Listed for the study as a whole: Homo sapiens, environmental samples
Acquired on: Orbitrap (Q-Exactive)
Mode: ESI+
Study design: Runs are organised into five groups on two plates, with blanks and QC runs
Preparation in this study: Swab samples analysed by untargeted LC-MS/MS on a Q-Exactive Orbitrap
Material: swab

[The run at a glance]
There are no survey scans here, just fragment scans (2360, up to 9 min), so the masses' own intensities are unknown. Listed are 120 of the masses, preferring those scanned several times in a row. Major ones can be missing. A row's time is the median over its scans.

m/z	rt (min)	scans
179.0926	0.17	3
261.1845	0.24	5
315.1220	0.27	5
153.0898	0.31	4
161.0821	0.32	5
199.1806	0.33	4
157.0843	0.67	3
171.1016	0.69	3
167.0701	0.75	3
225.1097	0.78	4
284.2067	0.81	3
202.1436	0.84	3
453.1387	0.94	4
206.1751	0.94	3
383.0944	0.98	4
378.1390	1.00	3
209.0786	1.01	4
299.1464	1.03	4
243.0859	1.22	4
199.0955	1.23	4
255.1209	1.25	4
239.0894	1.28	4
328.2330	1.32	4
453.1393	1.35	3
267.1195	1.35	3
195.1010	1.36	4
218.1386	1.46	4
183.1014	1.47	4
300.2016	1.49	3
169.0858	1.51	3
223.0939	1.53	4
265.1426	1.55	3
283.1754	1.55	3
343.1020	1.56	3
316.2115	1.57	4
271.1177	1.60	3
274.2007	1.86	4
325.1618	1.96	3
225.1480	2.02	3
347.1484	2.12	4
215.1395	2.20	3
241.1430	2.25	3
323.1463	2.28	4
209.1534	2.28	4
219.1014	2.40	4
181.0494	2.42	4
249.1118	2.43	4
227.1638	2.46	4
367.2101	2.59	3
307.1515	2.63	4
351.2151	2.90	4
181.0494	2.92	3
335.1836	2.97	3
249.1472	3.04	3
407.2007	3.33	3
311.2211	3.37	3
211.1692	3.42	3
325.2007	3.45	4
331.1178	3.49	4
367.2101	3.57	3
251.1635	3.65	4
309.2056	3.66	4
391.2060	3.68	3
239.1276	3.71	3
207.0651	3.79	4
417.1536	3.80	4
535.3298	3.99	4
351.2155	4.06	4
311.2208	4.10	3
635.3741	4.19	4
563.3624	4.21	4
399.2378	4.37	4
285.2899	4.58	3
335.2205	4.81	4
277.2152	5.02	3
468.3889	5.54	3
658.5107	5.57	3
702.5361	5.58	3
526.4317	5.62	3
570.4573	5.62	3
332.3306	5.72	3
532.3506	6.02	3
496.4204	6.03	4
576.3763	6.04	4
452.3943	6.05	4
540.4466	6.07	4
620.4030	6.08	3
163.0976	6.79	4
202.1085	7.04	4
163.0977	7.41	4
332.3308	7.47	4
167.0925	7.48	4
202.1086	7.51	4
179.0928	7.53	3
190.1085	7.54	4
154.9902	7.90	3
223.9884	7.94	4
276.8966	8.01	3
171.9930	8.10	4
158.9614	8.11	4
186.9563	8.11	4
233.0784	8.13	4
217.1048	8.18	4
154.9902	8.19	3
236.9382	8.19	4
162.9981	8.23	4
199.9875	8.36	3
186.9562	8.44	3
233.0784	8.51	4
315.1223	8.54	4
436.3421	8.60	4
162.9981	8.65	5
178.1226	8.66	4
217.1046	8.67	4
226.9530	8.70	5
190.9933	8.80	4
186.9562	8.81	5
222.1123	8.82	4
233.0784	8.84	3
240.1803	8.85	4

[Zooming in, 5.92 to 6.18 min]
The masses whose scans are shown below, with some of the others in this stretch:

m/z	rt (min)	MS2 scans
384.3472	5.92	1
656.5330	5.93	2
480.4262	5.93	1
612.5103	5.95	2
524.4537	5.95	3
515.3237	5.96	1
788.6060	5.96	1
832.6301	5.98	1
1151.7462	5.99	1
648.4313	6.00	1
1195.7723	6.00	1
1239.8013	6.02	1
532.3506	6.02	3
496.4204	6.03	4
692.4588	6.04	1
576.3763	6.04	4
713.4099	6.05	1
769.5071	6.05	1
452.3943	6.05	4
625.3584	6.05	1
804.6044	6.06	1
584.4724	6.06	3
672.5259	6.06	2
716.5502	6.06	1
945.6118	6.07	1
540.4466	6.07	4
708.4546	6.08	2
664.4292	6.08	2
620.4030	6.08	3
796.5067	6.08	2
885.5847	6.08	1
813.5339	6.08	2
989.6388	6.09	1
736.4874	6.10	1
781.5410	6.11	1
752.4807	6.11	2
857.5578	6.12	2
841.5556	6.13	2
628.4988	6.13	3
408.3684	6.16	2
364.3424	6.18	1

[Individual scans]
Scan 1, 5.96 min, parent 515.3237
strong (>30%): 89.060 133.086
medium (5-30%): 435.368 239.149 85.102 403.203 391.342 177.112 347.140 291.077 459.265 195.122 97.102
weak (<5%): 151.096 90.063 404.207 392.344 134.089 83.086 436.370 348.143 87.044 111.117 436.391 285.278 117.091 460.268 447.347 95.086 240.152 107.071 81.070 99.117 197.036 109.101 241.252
Tentatively CCCCCCCCCCCCCCOCCOCCOCCOCCOCCOS(=O)(=O)O or a related isomer (C24H50O9S, [M+H]+). Confidence 0.61. Likely class: Organic sulfuric acids and derivatives.
Annotated peaks:
- 435.368: C24H51O6+ loss of SO3
- 391.342: C22H47O5+
- 239.149: C10H23O6+
- 195.122: C8H19O5+
- 177.112: C8H17O4+
- 151.096: C6H15O4+
- 133.086: C6H13O3+
- 97.102: C7H13+
- 89.060: C4H9O2+
- 85.102: C6H13+

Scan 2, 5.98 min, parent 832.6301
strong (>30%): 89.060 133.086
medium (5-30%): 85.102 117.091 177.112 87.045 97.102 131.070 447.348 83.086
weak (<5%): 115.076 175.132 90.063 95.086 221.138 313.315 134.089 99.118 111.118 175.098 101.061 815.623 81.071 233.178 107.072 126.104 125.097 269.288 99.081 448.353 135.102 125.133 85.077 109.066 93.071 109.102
Tentatively CCCCCCCCCCCCCCCCOCCOCCOCCOCCOCCOCCOCCOCCOCCOCCOCCOCCOCCO or a related isomer (C42H86O14, [M+NH4]+). Confidence 0.52. Likely class: Organooxygen compounds.
Annotated peaks:
- 447.348: C28H47O4+
- 177.112: C8H17O4+
- 175.132: C9H19O3+
- 133.086: C6H13O3+
- 131.070: C6H11O3+
- 117.091: C6H13O2+
- 115.076: C6H11O2+
- 97.102: C7H13+
- 89.060: C4H9O2+
- 87.045: C4H7O2+
- 85.102: C6H13+
- 83.086: C6H11+

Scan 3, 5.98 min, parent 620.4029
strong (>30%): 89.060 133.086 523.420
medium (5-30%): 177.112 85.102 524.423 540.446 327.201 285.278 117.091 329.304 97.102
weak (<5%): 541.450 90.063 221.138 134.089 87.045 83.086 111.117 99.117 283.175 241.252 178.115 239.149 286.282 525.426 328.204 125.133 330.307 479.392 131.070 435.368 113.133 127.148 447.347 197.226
[M+NH4]+ of C28H58O11S; probably CCCCCCCCCCCCCCOCCOCCOCCOCCOCCOCCOCCOS(=O)(=O)O or a near isomer. Confidence 0.72. Likely class: Organic sulfuric acids and derivatives.
Annotated peaks:
- 523.420: C28H59O8+ loss of H3NO3S
- 329.304: C20H41O3+
- 327.201: C14H31O8+
- 285.278: C18H37O2+
- 177.112: C8H17O4+
- 133.086: C6H13O3+
- 117.091: C6H13O2+
- 97.102: C7H13+
- 89.060: C4H9O2+
- 85.102: C6H13+

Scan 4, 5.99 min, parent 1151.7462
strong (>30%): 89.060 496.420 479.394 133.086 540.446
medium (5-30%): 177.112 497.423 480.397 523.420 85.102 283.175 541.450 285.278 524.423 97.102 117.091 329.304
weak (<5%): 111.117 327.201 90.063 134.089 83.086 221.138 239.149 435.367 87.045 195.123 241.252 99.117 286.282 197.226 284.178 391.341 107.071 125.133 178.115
Low-mass fragments fit 133.086 C6H13O3+, 117.091 C6H13O2+, 97.102 C7H13+, 89.060 C4H9O2+, 85.102 C6H13+. Often a marker: 133.086 (polyethylene glycol unit), 89.060 (polyethylene glycol unit); isomers are possible.

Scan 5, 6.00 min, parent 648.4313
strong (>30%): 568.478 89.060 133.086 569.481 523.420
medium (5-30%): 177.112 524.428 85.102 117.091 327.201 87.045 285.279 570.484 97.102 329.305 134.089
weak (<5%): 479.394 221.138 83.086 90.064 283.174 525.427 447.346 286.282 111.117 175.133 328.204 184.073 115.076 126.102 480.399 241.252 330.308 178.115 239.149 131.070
Ion formula probably C33H62NO11+. The call may need more than this one scan. Confidence 0.59.
Annotated peaks:
- 523.420: C28H59O8+
- 479.394: C26H55O7+
- 329.305: C20H41O3+
- 327.201: C14H31O8+
- 285.279: C18H37O2+
- 221.138: C10H21O5+
- 177.112: C8H17O4+
- 133.086: C6H13O3+
- 117.091: C6H13O2+
- 97.102: C7H13+
- 89.060: C4H9O2+
- 87.045: C4H7O2+
- 85.102: C6H13+
- 83.086: C6H11+

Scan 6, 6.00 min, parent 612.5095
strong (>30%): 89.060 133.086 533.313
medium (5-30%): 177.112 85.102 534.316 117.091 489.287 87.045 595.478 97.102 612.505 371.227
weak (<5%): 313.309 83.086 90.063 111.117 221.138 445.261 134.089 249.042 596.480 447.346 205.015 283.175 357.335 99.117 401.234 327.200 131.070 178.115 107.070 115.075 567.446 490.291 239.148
Low-mass fragments fit 133.086 C6H13O3+, 117.091 C6H13O2+, 97.102 C7H13+, 89.060 C4H9O2+, 87.045 C4H7O2+, 85.102 C6H13+. Often a marker: 133.086 (polyethylene glycol unit), 89.060 (polyethylene glycol unit); isomers are possible.

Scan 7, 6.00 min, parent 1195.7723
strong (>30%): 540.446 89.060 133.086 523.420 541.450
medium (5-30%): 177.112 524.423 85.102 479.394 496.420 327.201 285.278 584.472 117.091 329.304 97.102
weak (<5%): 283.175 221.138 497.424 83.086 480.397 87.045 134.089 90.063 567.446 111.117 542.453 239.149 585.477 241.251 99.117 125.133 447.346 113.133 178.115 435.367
Low-mass fragments fit 133.086 C6H13O3+, 117.091 C6H13O2+, 97.102 C7H13+, 89.060 C4H9O2+, 85.102 C6H13+. Often a marker: 133.086 (polyethylene glycol unit), 89.060 (polyethylene glycol unit); isomers are possible.

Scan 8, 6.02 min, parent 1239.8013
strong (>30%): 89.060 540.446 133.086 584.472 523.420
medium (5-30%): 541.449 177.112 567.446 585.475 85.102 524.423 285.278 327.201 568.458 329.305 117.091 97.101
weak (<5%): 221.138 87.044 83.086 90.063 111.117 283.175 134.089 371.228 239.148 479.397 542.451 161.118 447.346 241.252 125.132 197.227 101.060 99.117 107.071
Low-mass fragments fit 133.086 C6H13O3+, 117.091 C6H13O2+, 97.101 C7H13+, 89.060 C4H9O2+, 85.102 C6H13+. Often a marker: 133.086 (polyethylene glycol unit), 89.060 (polyethylene glycol unit); isomers are possible.

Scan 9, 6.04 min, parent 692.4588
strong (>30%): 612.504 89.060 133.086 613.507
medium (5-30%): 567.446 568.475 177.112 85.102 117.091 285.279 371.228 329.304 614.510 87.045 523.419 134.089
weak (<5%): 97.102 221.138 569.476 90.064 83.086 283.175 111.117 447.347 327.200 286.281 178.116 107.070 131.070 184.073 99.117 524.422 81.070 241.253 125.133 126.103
Ion formula probably C35H66NO12+. The call may need more than this one scan. Confidence 0.70.
Candidates for C35H62O12 [M+NH4]+, with the chance of each:
- CCCCCCCCc1ccc(OCCOCCOCCOCCOCCOCCOCCOCCOCCOCCC(=O)O)cc1, p=0.12
- CCCCCCCCc1ccc(OCCOCCOCCOCCOCCOCCOCCOCCOCCOCC(=O)OC)cc1, p=0.04
- not listed, p=0.84
Annotated peaks:
- 567.446: C30H63O9+
- 523.419: C28H59O8+
- 371.228: C16H35O9+
- 329.304: C20H41O3+
- 285.279: C18H37O2+
- 221.138: C10H21O5+
- 177.112: C8H17O4+
- 133.086: C6H13O3+
- 117.091: C6H13O2+
- 97.102: C7H13+
- 89.060: C4H9O2+
- 87.045: C4H7O2+
- 85.102: C6H13+

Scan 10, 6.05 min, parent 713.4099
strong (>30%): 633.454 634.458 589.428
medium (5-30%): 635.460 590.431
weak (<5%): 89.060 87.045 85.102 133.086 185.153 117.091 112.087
Tentatively CCCCCCCCCCCCCCOCCOCCOCCOCCOCCOCCOCCOCCOCCOS(=O)(=O)O or a related isomer (C32H66O13S, [M+Na]+). Confidence 0.68.
Annotated peaks:
- 633.454: C32H66NaO10+ loss of SO3
- 589.428: C30H62NaO9+

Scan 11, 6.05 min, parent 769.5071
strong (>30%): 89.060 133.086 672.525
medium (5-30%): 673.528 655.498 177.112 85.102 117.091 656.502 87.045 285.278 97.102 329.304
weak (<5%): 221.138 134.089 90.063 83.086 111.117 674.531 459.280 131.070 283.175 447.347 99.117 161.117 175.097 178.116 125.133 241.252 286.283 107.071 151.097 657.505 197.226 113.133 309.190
Low-mass fragments fit 133.086 C6H13O3+, 117.091 C6H13O2+, 97.102 C7H13+, 89.060 C4H9O2+, 87.045 C4H7O2+, 85.102 C6H13+. Often a marker: 133.086 (polyethylene glycol unit), 89.060 (polyethylene glycol unit); isomers are possible.

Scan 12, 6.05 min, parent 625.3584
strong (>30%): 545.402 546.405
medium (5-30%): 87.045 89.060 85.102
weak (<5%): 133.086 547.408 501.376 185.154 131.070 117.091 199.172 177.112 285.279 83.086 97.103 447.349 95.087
Elutes with scan 3, and together they fit one molecule, C28H58O11S, as [M+NH4]+ there and [M+Na]+ here. Tentatively CCCCCCCCCCCCCCOCCOCCOCCOCCOCCOCCOCCOS(=O)(=O)O or a related isomer (C28H58O11S, [M+Na]+). Confidence 0.66. Likely class: Organic sulfuric acids and derivatives.
Annotated peaks:
- 545.402: C28H58NaO8+ loss of SO3
- 133.086: C6H13O3+
- 89.060: C4H9O2+
- 87.045: C4H7O2+
- 85.102: C6H13+

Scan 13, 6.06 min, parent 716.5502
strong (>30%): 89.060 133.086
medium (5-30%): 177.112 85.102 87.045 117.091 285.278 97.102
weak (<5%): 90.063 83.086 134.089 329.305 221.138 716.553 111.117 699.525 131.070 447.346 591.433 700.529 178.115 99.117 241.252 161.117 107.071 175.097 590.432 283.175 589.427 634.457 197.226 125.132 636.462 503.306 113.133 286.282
Tentatively CCCCCCCCCCCCCCOCCOCCOCCOCCOCCOCCOCCOCCOCCOCCOCCO or a related isomer (C36H74O12, [M+NH4]+). Confidence 0.69. Likely class: Organooxygen compounds.
Annotated peaks:
- 716.553: C36H78NO12+ precursor
- 285.278: C18H37O2+
- 177.112: C8H17O4+
- 133.086: C6H13O3+
- 117.091: C6H13O2+
- 97.102: C7H13+
- 89.060: C4H9O2+
- 87.045: C4H7O2+
- 85.102: C6H13+
- 83.086: C6H11+

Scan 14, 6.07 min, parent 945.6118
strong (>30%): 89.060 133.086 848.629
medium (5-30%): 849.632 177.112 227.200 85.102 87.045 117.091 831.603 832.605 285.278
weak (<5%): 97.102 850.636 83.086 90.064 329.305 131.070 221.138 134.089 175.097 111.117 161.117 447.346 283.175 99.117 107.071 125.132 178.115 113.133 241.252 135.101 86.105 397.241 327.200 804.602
Low-mass fragments fit 133.086 C6H13O3+, 117.091 C6H13O2+, 89.060 C4H9O2+, 87.045 C4H7O2+, 85.102 C6H13+. Often a marker: 133.086 (polyethylene glycol unit), 89.060 (polyethylene glycol unit); isomers are possible.

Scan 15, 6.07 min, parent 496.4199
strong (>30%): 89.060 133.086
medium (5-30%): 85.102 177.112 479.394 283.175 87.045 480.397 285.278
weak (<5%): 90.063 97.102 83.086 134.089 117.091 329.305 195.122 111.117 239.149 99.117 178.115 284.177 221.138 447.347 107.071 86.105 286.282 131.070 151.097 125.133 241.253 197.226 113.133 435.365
Tentatively 3,6,9,12,15,18-Hexaoxadotriacontan-1-ol, CCCCCCCCCCCCCCOCCOCCOCCOCCOCCOCCO or a related isomer (C26H54O7, [M+NH4]+). Confidence 0.59. Likely class: Organooxygen compounds.
Annotated peaks:
- 479.394: C26H55O7+ loss of NH3
- 283.175: C12H27O7+
- 97.102: C7H13+
- 87.045: C4H7O2+
- 85.102: C6H13+

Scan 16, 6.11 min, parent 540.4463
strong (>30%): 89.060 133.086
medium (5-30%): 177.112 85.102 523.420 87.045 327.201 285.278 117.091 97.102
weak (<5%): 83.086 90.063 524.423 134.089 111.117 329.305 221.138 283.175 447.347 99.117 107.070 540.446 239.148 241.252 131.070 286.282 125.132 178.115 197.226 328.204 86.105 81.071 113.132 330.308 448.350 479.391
Tentatively CCCCCCCCCCCCCCOCCOCCOCCOCCOCCOCCOCCO or a related isomer (C28H58O8, [M+NH4]+). Confidence 0.53.
Annotated peaks:
- 540.446: C28H62NO8+ precursor
- 523.420: C28H59O8+ loss of NH3
- 327.201: C14H31O8+
- 285.278: C18H37O2+
- 117.091: C6H13O2+
- 97.102: C7H13+
- 87.045: C4H7O2+
- 85.102: C6H13+
- 83.086: C6H11+

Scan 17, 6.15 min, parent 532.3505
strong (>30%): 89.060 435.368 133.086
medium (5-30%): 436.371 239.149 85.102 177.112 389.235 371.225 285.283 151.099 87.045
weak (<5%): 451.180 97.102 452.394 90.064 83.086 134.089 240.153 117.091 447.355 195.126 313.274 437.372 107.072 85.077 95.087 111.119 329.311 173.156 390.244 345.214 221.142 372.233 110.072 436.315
Appears at about the same time as scan 1, and together they fit one molecule, C24H50O9S, as [M+H]+ there and [M+NH4]+ here. Tentatively CCCCCCCCCCCCCCOCCOCCOCCOCCOCCOS(=O)(=O)O or a related isomer (C24H50O9S, [M+NH4]+). Confidence 0.58. Likely class: Organic sulfuric acids and derivatives.
Annotated peaks:
- 435.368: C24H51O6+ loss of H3NO3S
- 239.149: C10H23O6+
- 177.112: C8H17O4+
- 133.086: C6H13O3+
- 97.102: C7H13+
- 89.060: C4H9O2+
- 87.045: C4H7O2+
- 85.102: C6H13+

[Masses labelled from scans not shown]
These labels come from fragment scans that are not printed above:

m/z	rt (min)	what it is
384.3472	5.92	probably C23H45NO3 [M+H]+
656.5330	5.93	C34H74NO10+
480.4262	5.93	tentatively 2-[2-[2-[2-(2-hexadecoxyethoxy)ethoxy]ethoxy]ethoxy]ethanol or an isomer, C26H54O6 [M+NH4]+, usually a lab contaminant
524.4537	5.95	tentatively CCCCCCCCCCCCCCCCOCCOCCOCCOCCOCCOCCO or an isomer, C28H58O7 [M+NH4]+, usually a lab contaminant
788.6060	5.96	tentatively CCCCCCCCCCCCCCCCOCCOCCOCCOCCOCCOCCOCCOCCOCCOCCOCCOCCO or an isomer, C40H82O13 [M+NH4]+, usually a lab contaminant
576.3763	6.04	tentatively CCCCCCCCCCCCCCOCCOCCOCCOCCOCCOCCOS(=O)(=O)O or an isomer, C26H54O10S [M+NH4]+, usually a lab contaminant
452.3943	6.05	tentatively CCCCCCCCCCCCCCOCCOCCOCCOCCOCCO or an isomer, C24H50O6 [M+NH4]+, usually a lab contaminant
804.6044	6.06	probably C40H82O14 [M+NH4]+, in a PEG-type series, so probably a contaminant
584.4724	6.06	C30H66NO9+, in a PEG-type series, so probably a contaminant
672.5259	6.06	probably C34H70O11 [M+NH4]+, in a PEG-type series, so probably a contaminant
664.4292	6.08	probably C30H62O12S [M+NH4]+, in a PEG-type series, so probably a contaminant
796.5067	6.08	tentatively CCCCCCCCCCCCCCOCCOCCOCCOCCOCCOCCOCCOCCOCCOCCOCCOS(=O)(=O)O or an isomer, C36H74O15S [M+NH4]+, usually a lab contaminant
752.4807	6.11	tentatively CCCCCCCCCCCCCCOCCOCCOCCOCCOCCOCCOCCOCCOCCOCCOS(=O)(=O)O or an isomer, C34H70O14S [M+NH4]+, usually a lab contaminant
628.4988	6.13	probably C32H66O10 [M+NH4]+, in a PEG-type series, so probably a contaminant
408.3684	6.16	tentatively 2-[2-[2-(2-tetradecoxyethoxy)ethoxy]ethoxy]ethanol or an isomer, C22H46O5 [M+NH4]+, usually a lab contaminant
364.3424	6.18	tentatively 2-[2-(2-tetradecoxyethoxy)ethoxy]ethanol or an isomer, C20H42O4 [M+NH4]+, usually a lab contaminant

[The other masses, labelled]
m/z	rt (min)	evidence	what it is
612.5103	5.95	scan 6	unknown
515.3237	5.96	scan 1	tentatively CCCCCCCCCCCCCCOCCOCCOCCOCCOCCOS(=O)(=O)O or an isomer, C24H50O9S [M+H]+, usually a lab contaminant
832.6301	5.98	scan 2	tentatively CCCCCCCCCCCCCCCCOCCOCCOCCOCCOCCOCCOCCOCCOCCOCCOCCOCCOCCO or an isomer, C42H86O14 [M+NH4]+, usually a lab contaminant
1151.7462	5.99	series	likely an ethoxylated polymer, in a series 44.026 Da apart in neutral mass
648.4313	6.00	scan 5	tentatively C33H62NO11+, in a PEG-type series, so probably a contaminant
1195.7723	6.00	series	likely an ethoxylated polymer, in a series 44.026 Da apart in neutral mass
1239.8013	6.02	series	likely an ethoxylated polymer, in a series 44.026 Da apart in neutral mass
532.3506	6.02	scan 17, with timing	probably [M+NH4]+ of the molecule that gives 515.3237 (tentatively CCCCCCCCCCCCCCOCCOCCOCCOCCOCCOS(=O)(=O)O or an isomer), usually a lab contaminant
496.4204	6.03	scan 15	tentatively 3,6,9,12,15,18-Hexaoxadotriacontan-1-ol or an isomer, C26H54O7 [M+NH4]+, usually a lab contaminant
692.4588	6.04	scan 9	tentatively C35H66NO12+, in a PEG-type series, so probably a contaminant
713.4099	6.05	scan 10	tentatively CCCCCCCCCCCCCCOCCOCCOCCOCCOCCOCCOCCOCCOCCOS(=O)(=O)O or an isomer, C32H66O13S [M+Na]+, usually a lab contaminant
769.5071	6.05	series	likely an ethoxylated polymer, in a series 44.026 Da apart in neutral mass
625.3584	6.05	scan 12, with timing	probably [M+Na]+ of the molecule that gives 620.4030 (C28H58O11S), usually a lab contaminant
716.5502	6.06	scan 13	tentatively CCCCCCCCCCCCCCOCCOCCOCCOCCOCCOCCOCCOCCOCCOCCOCCO or an isomer, C36H74O12 [M+NH4]+, usually a lab contaminant
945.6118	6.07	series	likely an ethoxylated polymer, in a series 44.026 Da apart in neutral mass
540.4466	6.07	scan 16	tentatively CCCCCCCCCCCCCCOCCOCCOCCOCCOCCOCCOCCO or an isomer, C28H58O8 [M+NH4]+, usually a lab contaminant
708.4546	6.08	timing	probably [M+NH4]+ of the molecule that gives 713.4099 (C32H66O13S), usually a lab contaminant
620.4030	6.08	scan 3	likely CCCCCCCCCCCCCCOCCOCCOCCOCCOCCOCCOCCOS(=O)(=O)O or an isomer, C28H58O11S [M+NH4]+, usually a lab contaminant
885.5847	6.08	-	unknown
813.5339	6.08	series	likely an ethoxylated polymer, in a series 44.026 Da apart in neutral mass
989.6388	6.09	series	likely an ethoxylated polymer, in a series 44.026 Da apart in neutral mass
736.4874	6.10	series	likely an ethoxylated polymer, in a series 44.026 Da apart in neutral mass
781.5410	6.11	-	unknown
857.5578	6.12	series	likely an ethoxylated polymer, in a series 44.026 Da apart in neutral mass
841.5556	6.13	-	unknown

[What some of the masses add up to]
- At 5.96 min, 2 masses probably come from one molecule, tentatively CCCCCCCCCCCCCCOCCOCCOCCOCCOCCOS(=O)(=O)O or an isomer (C24H50O9S), usually a lab contaminant: 515.3237 [M+H]+ and 532.3506 [M+NH4]+.
- At 6.05 min, 2 masses probably come from one molecule, tentatively CCCCCCCCCCCCCCOCCOCCOCCOCCOCCOCCOCCOCCOCCOS(=O)(=O)O or an isomer (C32H66O13S), usually a lab contaminant: 713.4099 [M+Na]+ and 708.4546 [M+NH4]+.
- At 6.08 min, 2 masses probably come from one molecule, likely CCCCCCCCCCCCCCOCCOCCOCCOCCOCCOCCOCCOS(=O)(=O)O or an isomer (C28H58O11S), usually a lab contaminant: 620.4030 [M+NH4]+ and 625.3584 [M+Na]+.